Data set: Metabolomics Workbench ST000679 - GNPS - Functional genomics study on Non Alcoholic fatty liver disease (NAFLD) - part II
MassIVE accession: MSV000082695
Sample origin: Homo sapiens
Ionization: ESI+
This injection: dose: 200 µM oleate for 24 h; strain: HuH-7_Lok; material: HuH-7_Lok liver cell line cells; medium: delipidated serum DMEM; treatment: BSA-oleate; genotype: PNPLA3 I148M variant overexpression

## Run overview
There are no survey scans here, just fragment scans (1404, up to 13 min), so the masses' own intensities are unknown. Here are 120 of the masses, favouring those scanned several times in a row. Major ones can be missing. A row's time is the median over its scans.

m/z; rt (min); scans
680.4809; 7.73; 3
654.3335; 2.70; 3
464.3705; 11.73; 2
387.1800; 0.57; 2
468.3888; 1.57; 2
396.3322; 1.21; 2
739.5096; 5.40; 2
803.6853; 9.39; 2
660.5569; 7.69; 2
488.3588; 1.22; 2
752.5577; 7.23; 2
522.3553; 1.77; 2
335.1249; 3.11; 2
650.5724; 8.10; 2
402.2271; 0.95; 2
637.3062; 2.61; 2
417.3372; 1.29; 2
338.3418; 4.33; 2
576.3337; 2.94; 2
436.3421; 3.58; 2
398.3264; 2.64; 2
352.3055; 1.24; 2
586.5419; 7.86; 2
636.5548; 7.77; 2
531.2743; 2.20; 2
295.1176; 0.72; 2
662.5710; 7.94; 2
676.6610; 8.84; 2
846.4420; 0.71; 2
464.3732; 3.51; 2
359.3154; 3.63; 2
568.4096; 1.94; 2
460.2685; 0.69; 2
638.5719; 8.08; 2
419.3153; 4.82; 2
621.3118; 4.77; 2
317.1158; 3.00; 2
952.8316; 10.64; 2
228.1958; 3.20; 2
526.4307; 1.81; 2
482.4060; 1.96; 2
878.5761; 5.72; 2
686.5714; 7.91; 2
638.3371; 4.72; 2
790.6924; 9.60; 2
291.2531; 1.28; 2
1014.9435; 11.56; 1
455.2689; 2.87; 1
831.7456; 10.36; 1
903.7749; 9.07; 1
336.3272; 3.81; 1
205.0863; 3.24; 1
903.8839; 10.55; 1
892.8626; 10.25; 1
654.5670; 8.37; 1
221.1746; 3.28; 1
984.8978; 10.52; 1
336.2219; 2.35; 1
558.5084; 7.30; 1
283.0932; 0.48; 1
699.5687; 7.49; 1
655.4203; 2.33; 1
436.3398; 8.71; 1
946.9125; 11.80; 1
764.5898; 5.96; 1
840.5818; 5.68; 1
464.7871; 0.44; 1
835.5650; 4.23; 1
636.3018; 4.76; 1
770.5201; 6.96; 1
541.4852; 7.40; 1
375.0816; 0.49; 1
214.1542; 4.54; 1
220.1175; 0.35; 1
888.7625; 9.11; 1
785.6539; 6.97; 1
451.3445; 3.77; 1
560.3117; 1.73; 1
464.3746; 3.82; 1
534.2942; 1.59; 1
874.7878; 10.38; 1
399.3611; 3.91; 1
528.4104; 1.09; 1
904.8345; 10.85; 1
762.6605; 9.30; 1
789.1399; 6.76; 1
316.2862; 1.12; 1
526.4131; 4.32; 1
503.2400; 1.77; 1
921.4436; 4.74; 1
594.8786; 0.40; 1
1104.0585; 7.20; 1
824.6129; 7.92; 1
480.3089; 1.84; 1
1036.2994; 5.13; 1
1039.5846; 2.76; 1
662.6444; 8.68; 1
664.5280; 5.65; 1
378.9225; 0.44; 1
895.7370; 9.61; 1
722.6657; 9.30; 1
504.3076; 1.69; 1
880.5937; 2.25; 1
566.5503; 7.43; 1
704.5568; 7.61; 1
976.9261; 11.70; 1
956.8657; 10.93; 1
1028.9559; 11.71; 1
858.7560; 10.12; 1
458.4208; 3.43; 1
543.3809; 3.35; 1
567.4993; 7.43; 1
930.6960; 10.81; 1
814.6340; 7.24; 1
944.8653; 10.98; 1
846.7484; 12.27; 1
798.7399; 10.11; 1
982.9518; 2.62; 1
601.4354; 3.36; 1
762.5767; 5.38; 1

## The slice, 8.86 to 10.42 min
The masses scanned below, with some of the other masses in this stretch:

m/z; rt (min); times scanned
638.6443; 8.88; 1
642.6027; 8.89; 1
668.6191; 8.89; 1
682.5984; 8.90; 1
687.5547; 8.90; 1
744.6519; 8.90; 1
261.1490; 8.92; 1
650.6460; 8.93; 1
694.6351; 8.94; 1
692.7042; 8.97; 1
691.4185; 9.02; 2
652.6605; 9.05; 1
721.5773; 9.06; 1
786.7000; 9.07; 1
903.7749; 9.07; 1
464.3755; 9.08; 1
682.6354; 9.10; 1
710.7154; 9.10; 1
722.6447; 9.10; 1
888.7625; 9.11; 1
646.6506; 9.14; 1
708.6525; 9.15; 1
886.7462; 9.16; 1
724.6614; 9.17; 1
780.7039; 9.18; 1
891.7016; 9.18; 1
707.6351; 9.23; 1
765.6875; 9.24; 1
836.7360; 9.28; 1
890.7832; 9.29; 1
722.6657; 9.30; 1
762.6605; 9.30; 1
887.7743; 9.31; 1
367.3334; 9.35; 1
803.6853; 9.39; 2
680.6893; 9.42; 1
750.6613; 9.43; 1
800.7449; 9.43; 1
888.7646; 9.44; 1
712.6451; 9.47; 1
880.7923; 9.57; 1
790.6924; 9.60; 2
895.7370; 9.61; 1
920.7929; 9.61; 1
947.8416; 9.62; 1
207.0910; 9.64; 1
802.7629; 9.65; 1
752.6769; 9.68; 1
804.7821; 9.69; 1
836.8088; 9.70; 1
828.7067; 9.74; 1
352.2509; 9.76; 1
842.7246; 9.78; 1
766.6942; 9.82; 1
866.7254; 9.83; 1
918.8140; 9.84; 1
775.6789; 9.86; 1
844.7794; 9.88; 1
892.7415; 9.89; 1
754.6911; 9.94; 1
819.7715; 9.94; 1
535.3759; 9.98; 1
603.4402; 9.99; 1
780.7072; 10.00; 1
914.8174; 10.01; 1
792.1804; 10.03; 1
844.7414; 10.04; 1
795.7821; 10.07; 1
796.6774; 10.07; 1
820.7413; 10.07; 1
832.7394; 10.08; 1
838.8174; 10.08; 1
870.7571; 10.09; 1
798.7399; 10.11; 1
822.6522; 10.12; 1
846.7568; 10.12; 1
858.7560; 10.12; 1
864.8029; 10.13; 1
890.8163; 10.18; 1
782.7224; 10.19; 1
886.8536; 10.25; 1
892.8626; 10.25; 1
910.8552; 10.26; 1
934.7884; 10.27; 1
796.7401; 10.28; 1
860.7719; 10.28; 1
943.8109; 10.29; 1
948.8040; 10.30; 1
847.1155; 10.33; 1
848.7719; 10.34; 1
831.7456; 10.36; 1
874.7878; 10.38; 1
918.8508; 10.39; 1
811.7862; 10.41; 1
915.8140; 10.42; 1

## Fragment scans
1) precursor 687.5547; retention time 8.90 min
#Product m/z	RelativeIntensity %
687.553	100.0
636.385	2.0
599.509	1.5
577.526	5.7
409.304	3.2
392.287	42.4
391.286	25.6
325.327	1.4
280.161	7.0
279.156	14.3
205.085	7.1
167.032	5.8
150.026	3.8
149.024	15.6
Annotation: Ion formula probably C41H76NaO6+.
Annotated peaks: 149.024 = C8H5O3+; 167.032 = C6H8NaO4+; 279.156 = C14H24NaO4+; 391.286 = C24H39O4+; 687.553 = precursor

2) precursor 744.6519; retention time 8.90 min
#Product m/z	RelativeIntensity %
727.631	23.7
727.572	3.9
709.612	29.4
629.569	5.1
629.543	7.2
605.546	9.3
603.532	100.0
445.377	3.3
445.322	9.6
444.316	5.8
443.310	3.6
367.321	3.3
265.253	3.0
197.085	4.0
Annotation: Ion C47H86NO5+, likely [M+NH4]+ of C47H82O5; structure open. (p = 0.77).
Annotated peaks: 603.532 = C39H71O4+; 605.546 = C39H73O4+; 629.569 = C45H73O+; 709.612 = C47H81O4+ (loss of H2O + NH3)

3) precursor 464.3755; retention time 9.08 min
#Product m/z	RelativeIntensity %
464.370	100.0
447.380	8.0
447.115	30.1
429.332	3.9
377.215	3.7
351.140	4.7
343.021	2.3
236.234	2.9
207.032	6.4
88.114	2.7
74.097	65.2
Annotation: Ion formula probably C28H50NO4+. This scan alone may not settle the call. (p = 0.69).
Annotated peaks: 74.097 = C4H12N+; 464.370 = precursor

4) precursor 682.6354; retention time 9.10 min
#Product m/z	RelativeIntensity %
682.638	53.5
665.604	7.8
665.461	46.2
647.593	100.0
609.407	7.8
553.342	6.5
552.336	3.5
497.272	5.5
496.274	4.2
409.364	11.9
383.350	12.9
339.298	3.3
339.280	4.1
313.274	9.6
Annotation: Ion C42H84NO5+, likely [M+NH4]+ of C42H80O5; structure open. (p = 0.90). Likely class: Glycerolipids. This scan alone may not settle the call.
Annotated peaks: 313.274 = C19H37O3+; 383.350 = C24H47O3+; 647.593 = C42H79O4+ (loss of H2O + NH3); 665.604 = C42H81O5+ (loss of NH3); 682.638 = precursor

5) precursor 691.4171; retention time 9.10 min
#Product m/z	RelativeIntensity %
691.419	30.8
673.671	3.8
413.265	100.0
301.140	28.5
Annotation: Ion formula probably C40H60NaO8+. This scan alone may not settle the call. (p = 0.66).
Annotated peaks: 301.140 = C16H22NaO4+; 413.265 = C24H38NaO4+; 691.419 = precursor

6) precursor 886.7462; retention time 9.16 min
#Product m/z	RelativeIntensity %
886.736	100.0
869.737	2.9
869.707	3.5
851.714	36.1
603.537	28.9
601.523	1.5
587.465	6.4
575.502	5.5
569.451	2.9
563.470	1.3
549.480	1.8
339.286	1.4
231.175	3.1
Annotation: Ion formula probably C55H100NO7+.
Annotated peaks: 231.175 = C16H23O+; 575.502 = C37H67O4+; 587.465 = C37H63O5+; 601.523 = C39H69O4+; 603.537 = C39H71O4+; 851.714 = C55H95O6+ (loss of H2O + NH3)

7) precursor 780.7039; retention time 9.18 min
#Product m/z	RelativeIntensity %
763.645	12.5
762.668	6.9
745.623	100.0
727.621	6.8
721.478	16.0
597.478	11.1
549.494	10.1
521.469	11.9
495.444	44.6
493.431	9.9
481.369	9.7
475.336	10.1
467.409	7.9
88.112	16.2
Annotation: Fragments with one fitting formula: 88.112 C5H14N+.

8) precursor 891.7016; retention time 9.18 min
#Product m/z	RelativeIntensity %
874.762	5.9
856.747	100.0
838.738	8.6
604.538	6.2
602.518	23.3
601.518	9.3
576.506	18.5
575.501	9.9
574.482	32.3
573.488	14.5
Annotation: Ion formula probably C55H96NaO7+. This ion alone may not settle the call.

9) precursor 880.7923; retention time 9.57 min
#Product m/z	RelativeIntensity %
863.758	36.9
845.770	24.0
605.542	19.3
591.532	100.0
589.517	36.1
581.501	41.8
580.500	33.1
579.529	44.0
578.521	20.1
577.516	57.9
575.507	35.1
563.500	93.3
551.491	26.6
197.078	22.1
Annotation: Ion formula probably C54H106NO7+. (p = 0.53).
Annotated peaks: 563.500 = C36H67O4+; 577.516 = C37H69O4+; 591.532 = C38H71O4+

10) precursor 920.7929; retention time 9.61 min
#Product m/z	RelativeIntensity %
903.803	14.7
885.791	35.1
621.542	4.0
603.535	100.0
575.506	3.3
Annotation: Ion formula probably C56H106NO8+.
Annotated peaks: 603.535 = C39H71O4+; 621.542 = C39H73O5+

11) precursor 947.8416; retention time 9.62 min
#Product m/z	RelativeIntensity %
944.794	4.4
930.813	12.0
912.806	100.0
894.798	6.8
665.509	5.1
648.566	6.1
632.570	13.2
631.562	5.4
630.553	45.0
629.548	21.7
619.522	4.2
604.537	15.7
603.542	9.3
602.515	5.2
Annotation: Losses from the precursor: NH3 to 930.813, H2O + NH3 to 912.806.

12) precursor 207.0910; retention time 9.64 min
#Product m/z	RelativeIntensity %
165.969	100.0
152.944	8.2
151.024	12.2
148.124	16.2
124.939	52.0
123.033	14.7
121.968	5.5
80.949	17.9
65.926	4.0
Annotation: Reads as inorganic or metal-containing ion. (p = 0.80)

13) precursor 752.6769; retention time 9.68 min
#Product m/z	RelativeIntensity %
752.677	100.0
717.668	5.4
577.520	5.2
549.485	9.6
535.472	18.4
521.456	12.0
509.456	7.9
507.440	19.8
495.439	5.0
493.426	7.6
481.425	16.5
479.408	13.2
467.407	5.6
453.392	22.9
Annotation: triacylglycerol; TG 43:1; C46H86O6; [M+NH4]+.
Annotated peaks: 453.392 = C28H53O4+; 467.407 = C29H55O4+; 479.408 = C30H55O4+; 481.425 = C30H57O4+; 493.426 = C31H57O4+; 495.439 = C31H59O4+; 507.440 = C32H59O4+; 509.456 = C32H61O4+; 521.456 = C33H61O4+; 535.472 = C34H63O4+; 549.485 = C35H65O4+; 577.520 = C37H69O4+; 752.677 = precursor

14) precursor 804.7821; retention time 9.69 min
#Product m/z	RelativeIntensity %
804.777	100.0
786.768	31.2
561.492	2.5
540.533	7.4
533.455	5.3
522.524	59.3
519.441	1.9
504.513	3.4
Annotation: Ion formula probably C52H102NO4+. (p = 0.53).
Possible structures for C52H101NO4 [M+H]+ (probability): CCCCCCCCC=CCCCCCCCC(=O)OCC(NC(=O)CCCCCCCCCCCCCCC)C(O)CCCCCCCCCCCCCCC (in silico) 14%; other 86%
Annotated peaks: 504.513 = C34H66NO+; 522.524 = C34H68NO2+; 540.533 = C34H70NO3+; 786.768 = C52H100NO3+ (loss of H2O); 804.777 = precursor

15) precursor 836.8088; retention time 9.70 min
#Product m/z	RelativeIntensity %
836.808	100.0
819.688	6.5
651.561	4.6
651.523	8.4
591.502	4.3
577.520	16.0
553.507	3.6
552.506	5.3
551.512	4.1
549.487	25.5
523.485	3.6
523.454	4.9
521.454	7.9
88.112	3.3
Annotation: Ion formula probably C53H106NO5+.

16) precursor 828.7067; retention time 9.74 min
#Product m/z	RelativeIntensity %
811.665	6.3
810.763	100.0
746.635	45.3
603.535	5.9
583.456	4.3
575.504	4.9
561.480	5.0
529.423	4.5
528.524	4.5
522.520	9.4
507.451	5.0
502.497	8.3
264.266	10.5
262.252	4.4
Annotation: Composition C52H94NO6+; not identified further. This scan alone may not settle the call.

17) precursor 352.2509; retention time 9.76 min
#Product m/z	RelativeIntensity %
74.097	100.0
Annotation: Composition C20H34NO4+; not identified further. (p = 0.95).
Annotated peaks: 74.097 = C4H12N+

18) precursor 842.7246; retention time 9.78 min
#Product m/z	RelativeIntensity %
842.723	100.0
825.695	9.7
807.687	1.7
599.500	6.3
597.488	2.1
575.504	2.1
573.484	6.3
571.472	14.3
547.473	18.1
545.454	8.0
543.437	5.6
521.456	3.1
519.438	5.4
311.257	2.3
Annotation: [M+NH4]+ of TG 50:5, C53H92O6 (rule-based lipid annotation). Only the total of carbons and double bonds is known.
Annotated peaks: 311.257 = C19H35O3+; 519.438 = C33H59O4+; 521.456 = C33H61O4+; 543.437 = C35H59O4+; 545.454 = C35H61O4+; 547.473 = C35H63O4+; 571.472 = C37H63O4+; 573.484 = C37H65O4+; 575.504 = C37H67O4+; 597.488 = C39H65O4+; 599.500 = C39H67O4+; 807.687 = C53H91O5+ (loss of H2O + NH3); 825.695 = C53H93O6+ (loss of NH3); 842.723 = precursor

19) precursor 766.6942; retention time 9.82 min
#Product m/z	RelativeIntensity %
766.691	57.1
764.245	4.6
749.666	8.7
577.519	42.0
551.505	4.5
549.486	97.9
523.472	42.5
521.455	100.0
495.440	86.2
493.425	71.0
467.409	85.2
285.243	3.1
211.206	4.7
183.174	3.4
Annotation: [M+NH4]+ of TG 44:1, C47H88O6 (rule-based lipid annotation).
Annotated peaks: 211.206 = C14H27O+; 467.409 = C29H55O4+; 493.425 = C31H57O4+; 495.440 = C31H59O4+; 521.455 = C33H61O4+; 523.472 = C33H63O4+; 549.486 = C35H65O4+; 551.505 = C35H67O4+; 577.519 = C37H69O4+; 749.666 = C47H89O6+ (loss of NH3); 766.691 = precursor

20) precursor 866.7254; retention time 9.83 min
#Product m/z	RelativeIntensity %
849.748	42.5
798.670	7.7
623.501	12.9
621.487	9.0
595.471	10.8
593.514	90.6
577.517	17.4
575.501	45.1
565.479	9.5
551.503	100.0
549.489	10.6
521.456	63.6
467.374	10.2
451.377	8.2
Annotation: Lipid: TG 52:7 (C55H92O6, [M+NH4]+). Sum composition; the individual chains are not resolved.
Annotated peaks: 451.377 = C28H51O4+; 467.374 = C28H51O5+; 521.456 = C33H61O4+; 549.489 = C35H65O4+; 551.503 = C35H67O4+; 565.479 = C35H65O5+; 575.501 = C37H67O4+; 577.517 = C37H69O4+; 593.514 = C37H69O5+; 595.471 = C39H63O4+; 621.487 = C41H65O4+; 623.501 = C41H67O4+; 798.670 = C54H88NO3+

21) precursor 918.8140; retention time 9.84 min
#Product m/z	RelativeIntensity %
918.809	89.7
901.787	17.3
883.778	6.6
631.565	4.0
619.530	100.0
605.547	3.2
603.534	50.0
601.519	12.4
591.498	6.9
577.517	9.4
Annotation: Ion formula probably C57H108NO7+.
Annotated peaks: 577.517 = C37H69O4+; 591.498 = C37H67O5+; 601.519 = C39H69O4+; 603.534 = C39H71O4+; 619.530 = C39H71O5+; 883.778 = C57H103O6+ (loss of H2O + NH3); 901.787 = C57H105O7+ (loss of NH3); 918.809 = precursor

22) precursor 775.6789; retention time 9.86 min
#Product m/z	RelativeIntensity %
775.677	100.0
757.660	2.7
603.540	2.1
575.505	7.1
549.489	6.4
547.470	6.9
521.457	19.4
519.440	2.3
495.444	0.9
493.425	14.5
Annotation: Ion C49H91O6+, likely [M+H]+ of C49H90O6; structure open. (p = 0.99). Likely class: Glycerolipids.
Annotated peaks: 493.425 = C31H57O4+; 495.444 = C31H59O4+; 519.440 = C33H59O4+; 521.457 = C33H61O4+; 547.470 = C35H63O4+; 549.489 = C35H65O4+; 575.505 = C37H67O4+; 775.677 = precursor

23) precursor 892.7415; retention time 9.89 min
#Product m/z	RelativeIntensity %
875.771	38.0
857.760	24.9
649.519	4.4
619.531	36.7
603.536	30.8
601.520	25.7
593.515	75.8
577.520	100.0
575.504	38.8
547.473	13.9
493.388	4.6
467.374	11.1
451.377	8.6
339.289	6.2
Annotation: Ion C57H98NO6+, likely [M+NH4]+ of C57H94O6; structure open. (p = 0.91). Likely class: Glycerolipids. This scan alone may not settle the call.
Annotated peaks: 339.289 = C21H39O3+; 451.377 = C28H51O4+; 467.374 = C28H51O5+; 493.388 = C30H53O5+; 547.473 = C35H63O4+; 575.504 = C37H67O4+; 577.520 = C37H69O4+; 593.515 = C37H69O5+; 601.520 = C39H69O4+; 603.536 = C39H71O4+; 619.531 = C39H71O5+; 649.519 = C43H69O4+

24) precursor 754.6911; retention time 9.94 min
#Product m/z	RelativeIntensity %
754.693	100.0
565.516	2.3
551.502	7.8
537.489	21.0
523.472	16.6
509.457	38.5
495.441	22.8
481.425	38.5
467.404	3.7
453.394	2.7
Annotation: [M+NH4]+ of TG 43:0, C46H88O6 (rule-based lipid annotation).
Annotated peaks: 453.394 = C28H53O4+; 481.425 = C30H57O4+; 495.441 = C31H59O4+; 509.457 = C32H61O4+; 523.472 = C33H63O4+; 537.489 = C34H65O4+; 551.502 = C35H67O4+; 565.516 = C36H69O4+; 754.693 = precursor

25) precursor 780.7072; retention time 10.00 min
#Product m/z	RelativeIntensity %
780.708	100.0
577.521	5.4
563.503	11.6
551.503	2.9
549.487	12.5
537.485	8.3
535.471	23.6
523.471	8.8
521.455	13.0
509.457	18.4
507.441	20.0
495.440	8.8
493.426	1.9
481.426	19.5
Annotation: triacylglycerol; TG 45:1; C48H90O6; [M+NH4]+.
Annotated peaks: 481.426 = C30H57O4+; 493.426 = C31H57O4+; 495.440 = C31H59O4+; 507.441 = C32H59O4+; 509.457 = C32H61O4+; 521.455 = C33H61O4+; 523.471 = C33H63O4+; 535.471 = C34H63O4+; 537.485 = C34H65O4+; 549.487 = C35H65O4+; 551.503 = C35H67O4+; 563.503 = C36H67O4+; 577.521 = C37H69O4+; 780.708 = precursor

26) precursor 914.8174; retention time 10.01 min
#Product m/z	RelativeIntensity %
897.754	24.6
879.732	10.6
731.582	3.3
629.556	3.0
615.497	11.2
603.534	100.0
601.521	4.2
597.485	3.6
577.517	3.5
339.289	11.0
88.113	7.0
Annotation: Level 3: TG 55:4 | C58H104O6 | [M+NH4]+.
Annotated peaks: 88.113 = C5H14N+; 339.289 = C21H39O3+; 601.521 = C39H69O4+; 603.534 = C39H71O4+; 615.497 = C39H67O5+

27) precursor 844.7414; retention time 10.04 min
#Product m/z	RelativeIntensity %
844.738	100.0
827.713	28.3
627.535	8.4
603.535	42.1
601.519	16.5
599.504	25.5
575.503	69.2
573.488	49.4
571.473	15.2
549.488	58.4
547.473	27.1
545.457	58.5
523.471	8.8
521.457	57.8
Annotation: Level 3: TG 50:4 | C53H94O6 | [M+NH4]+.
Annotated peaks: 521.457 = C33H61O4+; 523.471 = C33H63O4+; 545.457 = C35H61O4+; 547.473 = C35H63O4+; 549.488 = C35H65O4+; 571.473 = C37H63O4+; 573.488 = C37H65O4+; 575.503 = C37H67O4+; 599.504 = C39H67O4+; 601.519 = C39H69O4+; 603.535 = C39H71O4+; 627.535 = C41H71O4+; 827.713 = C53H95O6+ (loss of NH3); 844.738 = precursor

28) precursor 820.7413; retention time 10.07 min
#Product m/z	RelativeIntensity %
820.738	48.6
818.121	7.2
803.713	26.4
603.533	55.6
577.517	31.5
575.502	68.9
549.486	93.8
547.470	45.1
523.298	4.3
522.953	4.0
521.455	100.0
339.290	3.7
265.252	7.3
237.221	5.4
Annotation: Lipid: TG 48:2 (C51H94O6, [M+NH4]+).
Annotated peaks: 237.221 = C16H29O+; 265.252 = C18H33O+; 521.455 = C33H61O4+; 547.470 = C35H63O4+; 549.486 = C35H65O4+; 575.502 = C37H67O4+; 577.517 = C37H69O4+; 603.533 = C39H71O4+; 803.713 = C51H95O6+ (loss of NH3); 820.738 = precursor

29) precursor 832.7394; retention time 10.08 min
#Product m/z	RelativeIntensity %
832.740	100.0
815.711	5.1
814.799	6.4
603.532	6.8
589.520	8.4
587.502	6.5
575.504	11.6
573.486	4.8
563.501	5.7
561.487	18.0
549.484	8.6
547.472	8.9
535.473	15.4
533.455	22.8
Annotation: Lipid: TG 49:3 (C52H94O6, [M+NH4]+).
Annotated peaks: 533.455 = C34H61O4+; 535.473 = C34H63O4+; 547.472 = C35H63O4+; 549.484 = C35H65O4+; 561.487 = C36H65O4+; 563.501 = C36H67O4+; 573.486 = C37H65O4+; 575.504 = C37H67O4+; 587.502 = C38H67O4+; 589.520 = C38H69O4+; 603.532 = C39H71O4+; 815.711 = C52H95O6+ (loss of NH3); 832.740 = precursor

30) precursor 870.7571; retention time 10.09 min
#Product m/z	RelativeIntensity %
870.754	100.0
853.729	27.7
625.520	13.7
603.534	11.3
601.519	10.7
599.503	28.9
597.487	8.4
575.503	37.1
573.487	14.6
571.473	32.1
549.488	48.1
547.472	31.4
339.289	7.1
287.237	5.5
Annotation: Level 3: TG 52:5 | C55H96O6 | [M+NH4]+.
Annotated peaks: 287.237 = C20H31O+; 339.289 = C21H39O3+; 547.472 = C35H63O4+; 549.488 = C35H65O4+; 571.473 = C37H63O4+; 573.487 = C37H65O4+; 575.503 = C37H67O4+; 597.487 = C39H65O4+; 599.503 = C39H67O4+; 601.519 = C39H69O4+; 603.534 = C39H71O4+; 625.520 = C41H69O4+; 853.729 = C55H97O6+ (loss of NH3); 870.754 = precursor

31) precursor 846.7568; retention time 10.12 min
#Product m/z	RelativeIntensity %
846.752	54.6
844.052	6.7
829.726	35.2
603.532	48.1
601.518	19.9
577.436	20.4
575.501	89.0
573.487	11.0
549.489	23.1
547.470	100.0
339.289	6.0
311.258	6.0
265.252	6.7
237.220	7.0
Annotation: Composition C53H100NO6+; not identified further. (p = 1.00). Likely class: Glycerolipids.
Annotated peaks: 237.220 = C16H29O+; 265.252 = C18H33O+; 311.258 = C19H35O3+; 339.289 = C21H39O3+; 547.470 = C35H63O4+; 549.489 = C35H65O4+; 573.487 = C37H65O4+; 575.501 = C37H67O4+; 601.518 = C39H69O4+; 603.532 = C39H71O4+; 829.726 = C53H97O6+ (loss of NH3); 846.752 = precursor

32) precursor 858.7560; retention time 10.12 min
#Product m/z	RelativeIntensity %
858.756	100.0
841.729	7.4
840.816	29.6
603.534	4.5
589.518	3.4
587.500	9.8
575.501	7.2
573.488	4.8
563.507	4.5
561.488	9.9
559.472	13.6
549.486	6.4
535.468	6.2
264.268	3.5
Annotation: Lipid: TG 51:4 (C54H96O6, [M+NH4]+).
Annotated peaks: 264.268 = C18H34N+; 535.468 = C34H63O4+; 549.486 = C35H65O4+; 559.472 = C36H63O4+; 561.488 = C36H65O4+; 573.488 = C37H65O4+; 575.501 = C37H67O4+; 587.500 = C38H67O4+; 589.518 = C38H69O4+; 603.534 = C39H71O4+; 841.729 = C54H97O6+ (loss of NH3); 858.756 = precursor

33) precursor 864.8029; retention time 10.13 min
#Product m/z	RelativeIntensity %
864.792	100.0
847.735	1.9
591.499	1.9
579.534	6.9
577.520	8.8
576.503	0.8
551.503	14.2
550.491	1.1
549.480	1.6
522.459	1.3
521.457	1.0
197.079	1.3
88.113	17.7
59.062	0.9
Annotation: Composition C54H106NO6+; not identified further. (p = 0.98). Likely class: Glycerolipids.
Annotated peaks: 521.457 = C33H61O4+; 551.503 = C35H67O4+; 577.520 = C37H69O4+; 579.534 = C37H71O4+; 864.792 = precursor

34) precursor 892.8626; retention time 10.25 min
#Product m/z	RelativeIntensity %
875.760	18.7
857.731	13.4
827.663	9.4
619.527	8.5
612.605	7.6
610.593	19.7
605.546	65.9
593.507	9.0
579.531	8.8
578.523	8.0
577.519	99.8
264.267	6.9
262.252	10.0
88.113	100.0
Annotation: Fragments with one fitting formula: 88.113 C5H14N+.

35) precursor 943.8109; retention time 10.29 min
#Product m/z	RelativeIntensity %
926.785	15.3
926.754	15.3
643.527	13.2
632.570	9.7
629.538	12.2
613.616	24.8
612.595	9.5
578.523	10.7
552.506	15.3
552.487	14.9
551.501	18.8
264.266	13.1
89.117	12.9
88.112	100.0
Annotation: Losses from the precursor: NH3 to 926.785. Fragments with one fitting formula: 88.112 C5H14N+.

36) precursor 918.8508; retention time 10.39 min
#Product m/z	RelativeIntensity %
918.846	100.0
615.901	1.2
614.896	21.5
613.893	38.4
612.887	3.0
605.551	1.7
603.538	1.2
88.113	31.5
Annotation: Ion formula probably C58H112NO6+.

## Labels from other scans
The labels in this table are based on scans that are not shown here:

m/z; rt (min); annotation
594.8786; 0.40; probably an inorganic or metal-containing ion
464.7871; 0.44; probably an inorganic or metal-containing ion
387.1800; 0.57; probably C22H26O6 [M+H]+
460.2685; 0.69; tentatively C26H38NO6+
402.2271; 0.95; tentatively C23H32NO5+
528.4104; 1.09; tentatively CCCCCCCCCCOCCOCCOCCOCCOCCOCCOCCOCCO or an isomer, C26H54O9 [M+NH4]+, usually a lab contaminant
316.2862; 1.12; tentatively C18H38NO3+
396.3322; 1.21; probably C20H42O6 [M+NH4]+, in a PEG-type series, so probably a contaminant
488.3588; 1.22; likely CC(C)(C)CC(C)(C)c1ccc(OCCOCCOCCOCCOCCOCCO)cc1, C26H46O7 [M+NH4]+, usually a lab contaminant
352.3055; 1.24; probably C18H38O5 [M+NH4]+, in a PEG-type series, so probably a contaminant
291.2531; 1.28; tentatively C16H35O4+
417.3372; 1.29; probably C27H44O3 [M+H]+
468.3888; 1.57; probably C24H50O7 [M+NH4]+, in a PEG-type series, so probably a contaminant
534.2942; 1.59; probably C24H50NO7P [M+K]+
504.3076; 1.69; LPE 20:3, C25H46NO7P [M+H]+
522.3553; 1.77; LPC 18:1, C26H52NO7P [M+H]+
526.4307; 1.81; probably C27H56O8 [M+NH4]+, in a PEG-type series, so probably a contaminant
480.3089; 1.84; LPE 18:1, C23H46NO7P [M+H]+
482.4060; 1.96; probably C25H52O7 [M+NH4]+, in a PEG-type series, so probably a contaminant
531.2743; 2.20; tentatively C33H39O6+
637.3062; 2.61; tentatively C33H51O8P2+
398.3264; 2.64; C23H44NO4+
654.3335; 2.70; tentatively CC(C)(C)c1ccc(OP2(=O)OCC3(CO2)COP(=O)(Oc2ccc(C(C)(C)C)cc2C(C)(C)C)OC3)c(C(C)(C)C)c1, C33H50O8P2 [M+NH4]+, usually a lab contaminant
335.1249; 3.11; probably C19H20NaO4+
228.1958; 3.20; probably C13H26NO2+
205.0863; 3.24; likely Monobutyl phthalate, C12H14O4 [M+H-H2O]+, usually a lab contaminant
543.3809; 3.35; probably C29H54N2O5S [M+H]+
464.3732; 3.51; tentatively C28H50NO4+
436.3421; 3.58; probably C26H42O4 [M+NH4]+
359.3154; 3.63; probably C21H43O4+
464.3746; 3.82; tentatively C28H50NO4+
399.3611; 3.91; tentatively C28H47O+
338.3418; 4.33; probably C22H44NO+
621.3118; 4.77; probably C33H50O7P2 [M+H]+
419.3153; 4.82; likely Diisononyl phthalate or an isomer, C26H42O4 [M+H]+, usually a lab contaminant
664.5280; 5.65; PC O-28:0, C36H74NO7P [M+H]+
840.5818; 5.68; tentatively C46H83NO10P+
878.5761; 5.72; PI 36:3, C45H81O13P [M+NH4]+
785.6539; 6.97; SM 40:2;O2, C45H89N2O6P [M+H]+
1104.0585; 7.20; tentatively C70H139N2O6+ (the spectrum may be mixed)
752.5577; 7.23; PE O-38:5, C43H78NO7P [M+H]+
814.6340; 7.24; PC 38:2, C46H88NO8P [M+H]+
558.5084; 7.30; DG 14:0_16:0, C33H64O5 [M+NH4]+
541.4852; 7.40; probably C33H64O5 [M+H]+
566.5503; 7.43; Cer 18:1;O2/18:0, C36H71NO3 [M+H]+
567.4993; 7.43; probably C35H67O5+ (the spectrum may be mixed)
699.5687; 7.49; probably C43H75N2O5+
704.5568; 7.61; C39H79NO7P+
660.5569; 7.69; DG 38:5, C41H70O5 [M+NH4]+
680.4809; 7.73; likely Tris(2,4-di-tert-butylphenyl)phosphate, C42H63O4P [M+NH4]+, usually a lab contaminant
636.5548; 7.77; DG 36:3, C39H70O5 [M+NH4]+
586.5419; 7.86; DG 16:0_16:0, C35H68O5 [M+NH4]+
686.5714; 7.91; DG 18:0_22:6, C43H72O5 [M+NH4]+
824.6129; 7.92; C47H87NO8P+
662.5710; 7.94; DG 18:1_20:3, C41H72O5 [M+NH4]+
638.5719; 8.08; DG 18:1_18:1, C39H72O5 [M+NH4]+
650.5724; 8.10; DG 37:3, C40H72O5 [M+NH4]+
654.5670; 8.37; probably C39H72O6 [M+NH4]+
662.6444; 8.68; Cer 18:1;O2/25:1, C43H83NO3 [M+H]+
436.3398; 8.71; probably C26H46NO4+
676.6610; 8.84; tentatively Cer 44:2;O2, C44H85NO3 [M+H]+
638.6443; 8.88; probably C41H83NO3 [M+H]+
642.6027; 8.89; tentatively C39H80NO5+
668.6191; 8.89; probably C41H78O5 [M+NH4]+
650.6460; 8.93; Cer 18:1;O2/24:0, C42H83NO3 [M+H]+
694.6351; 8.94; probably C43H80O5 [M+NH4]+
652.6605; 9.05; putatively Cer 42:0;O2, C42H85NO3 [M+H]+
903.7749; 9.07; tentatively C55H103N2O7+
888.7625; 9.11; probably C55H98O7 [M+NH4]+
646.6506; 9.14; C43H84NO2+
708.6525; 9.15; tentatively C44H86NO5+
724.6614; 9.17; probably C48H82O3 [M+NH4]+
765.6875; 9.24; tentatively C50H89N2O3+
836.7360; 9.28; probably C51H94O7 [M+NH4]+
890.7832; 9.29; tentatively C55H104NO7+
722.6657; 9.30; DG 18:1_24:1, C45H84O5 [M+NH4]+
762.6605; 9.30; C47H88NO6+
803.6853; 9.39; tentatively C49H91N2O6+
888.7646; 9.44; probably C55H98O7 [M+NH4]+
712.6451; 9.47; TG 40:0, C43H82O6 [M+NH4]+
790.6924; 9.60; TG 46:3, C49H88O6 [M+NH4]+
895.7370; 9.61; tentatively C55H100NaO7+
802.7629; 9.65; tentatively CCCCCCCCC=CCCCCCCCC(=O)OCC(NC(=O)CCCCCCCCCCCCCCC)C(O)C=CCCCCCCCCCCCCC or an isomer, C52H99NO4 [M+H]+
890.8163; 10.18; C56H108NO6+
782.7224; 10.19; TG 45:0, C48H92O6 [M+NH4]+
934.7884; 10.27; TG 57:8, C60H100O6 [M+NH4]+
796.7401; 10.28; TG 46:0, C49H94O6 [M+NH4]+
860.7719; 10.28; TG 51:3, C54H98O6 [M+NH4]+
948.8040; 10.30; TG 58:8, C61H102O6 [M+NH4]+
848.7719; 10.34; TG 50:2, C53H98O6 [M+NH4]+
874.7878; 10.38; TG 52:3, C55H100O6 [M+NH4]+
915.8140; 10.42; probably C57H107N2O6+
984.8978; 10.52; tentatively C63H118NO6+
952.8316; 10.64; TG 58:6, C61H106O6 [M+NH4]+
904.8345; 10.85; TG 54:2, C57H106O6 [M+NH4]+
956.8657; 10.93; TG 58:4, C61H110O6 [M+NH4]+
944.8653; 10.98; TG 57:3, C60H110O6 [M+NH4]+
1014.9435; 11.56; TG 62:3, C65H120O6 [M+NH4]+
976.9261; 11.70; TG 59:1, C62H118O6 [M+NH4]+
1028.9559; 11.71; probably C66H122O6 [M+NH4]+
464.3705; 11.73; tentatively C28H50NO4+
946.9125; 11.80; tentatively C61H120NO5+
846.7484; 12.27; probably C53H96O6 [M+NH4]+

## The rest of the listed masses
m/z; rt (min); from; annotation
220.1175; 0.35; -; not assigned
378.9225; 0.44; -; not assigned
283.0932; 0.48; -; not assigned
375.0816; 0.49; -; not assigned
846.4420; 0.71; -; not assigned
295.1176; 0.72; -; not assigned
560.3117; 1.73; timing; probably [M+K]+ of the molecule that gives 522.3553 (LPC 18:1)
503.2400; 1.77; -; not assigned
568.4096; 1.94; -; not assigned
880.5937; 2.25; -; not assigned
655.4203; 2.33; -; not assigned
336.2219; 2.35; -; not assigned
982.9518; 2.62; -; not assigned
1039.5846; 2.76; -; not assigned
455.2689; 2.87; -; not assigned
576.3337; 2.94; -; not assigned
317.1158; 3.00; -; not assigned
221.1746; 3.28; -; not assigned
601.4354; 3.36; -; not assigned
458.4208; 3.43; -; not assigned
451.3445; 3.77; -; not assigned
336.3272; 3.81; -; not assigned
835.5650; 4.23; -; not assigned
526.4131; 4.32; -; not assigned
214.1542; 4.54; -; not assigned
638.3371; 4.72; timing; probably [M+NH4]+ of the molecule that gives 621.3118 (C33H50O7P2)
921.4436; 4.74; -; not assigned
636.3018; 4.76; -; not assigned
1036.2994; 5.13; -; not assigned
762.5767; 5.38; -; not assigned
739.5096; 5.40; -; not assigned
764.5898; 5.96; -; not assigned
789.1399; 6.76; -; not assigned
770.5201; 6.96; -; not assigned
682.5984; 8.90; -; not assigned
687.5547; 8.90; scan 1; tentatively C41H76NaO6+
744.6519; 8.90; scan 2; probably C47H82O5 [M+NH4]+
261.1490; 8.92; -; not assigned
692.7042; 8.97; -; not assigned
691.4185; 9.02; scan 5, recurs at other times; tentatively C40H60NaO8+ (perhaps background, or a peak's tail)
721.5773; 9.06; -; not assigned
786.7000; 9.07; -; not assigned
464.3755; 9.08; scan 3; tentatively C28H50NO4+
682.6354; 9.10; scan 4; probably C42H80O5 [M+NH4]+
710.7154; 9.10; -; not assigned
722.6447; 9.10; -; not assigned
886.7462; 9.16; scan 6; tentatively C55H100NO7+
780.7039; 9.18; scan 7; not assigned
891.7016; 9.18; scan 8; tentatively C55H96NaO7+
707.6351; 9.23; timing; probably [M+H]+ of the molecule that gives 724.6614 (C48H82O3)
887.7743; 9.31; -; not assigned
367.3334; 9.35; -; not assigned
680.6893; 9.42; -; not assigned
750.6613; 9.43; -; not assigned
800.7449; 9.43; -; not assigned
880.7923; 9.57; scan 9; tentatively C54H106NO7+
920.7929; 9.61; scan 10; tentatively C56H106NO8+
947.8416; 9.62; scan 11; not assigned
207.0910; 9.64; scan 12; probably an inorganic or metal-containing ion
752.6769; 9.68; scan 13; TG 43:1, C46H86O6 [M+NH4]+
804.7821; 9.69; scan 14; tentatively C52H102NO4+
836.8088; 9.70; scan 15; tentatively C53H106NO5+
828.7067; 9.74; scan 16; probably C52H94NO6+
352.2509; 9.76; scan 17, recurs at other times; C20H34NO4+ (perhaps background, or a peak's tail)
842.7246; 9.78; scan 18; TG 50:5, C53H92O6 [M+NH4]+
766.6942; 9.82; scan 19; TG 44:1, C47H88O6 [M+NH4]+
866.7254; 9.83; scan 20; TG 52:7, C55H92O6 [M+NH4]+
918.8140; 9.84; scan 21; tentatively C57H108NO7+
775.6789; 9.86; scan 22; probably C49H90O6 [M+H]+
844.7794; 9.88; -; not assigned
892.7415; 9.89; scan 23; probably C57H94O6 [M+NH4]+
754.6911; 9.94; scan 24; TG 43:0, C46H88O6 [M+NH4]+
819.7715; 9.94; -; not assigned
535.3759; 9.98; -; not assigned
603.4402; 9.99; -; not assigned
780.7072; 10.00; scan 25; TG 45:1, C48H90O6 [M+NH4]+
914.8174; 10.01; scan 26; TG 55:4, C58H104O6 [M+NH4]+
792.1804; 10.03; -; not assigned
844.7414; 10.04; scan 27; TG 50:4, C53H94O6 [M+NH4]+
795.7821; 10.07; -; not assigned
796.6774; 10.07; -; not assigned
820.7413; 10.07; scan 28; TG 48:2, C51H94O6 [M+NH4]+
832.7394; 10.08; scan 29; TG 49:3, C52H94O6 [M+NH4]+
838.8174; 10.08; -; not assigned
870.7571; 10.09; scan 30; TG 52:5, C55H96O6 [M+NH4]+
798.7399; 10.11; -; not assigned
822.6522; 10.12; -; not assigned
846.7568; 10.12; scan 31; C53H100NO6+
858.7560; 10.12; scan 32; TG 51:4, C54H96O6 [M+NH4]+
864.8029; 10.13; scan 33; C54H106NO6+
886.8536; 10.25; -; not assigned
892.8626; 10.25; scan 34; not assigned
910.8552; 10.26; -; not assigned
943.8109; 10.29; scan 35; not assigned
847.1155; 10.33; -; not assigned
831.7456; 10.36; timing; probably [M+H]+ of the molecule that gives 848.7719 (TG 50:2)
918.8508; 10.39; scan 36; tentatively C58H112NO6+
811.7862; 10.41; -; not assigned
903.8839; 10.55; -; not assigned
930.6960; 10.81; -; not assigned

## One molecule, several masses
- At 1.77 min, 2 masses probably come from one molecule, LPC 18:1 (C26H52NO7P): 522.3553 [M+H]+ and 560.3117 [M+K]+.
- At 4.77 min, 2 masses probably come from one molecule, C33H50O7P2: 621.3118 [M+H]+ and 638.3371 [M+NH4]+.
- At 9.17 min, 2 masses probably come from one molecule, C48H82O3: 724.6614 [M+NH4]+ and 707.6351 [M+H]+.
- At 10.34 min, 2 masses probably come from one molecule, TG 50:2 (C53H98O6): 848.7719 [M+NH4]+ and 831.7456 [M+H]+.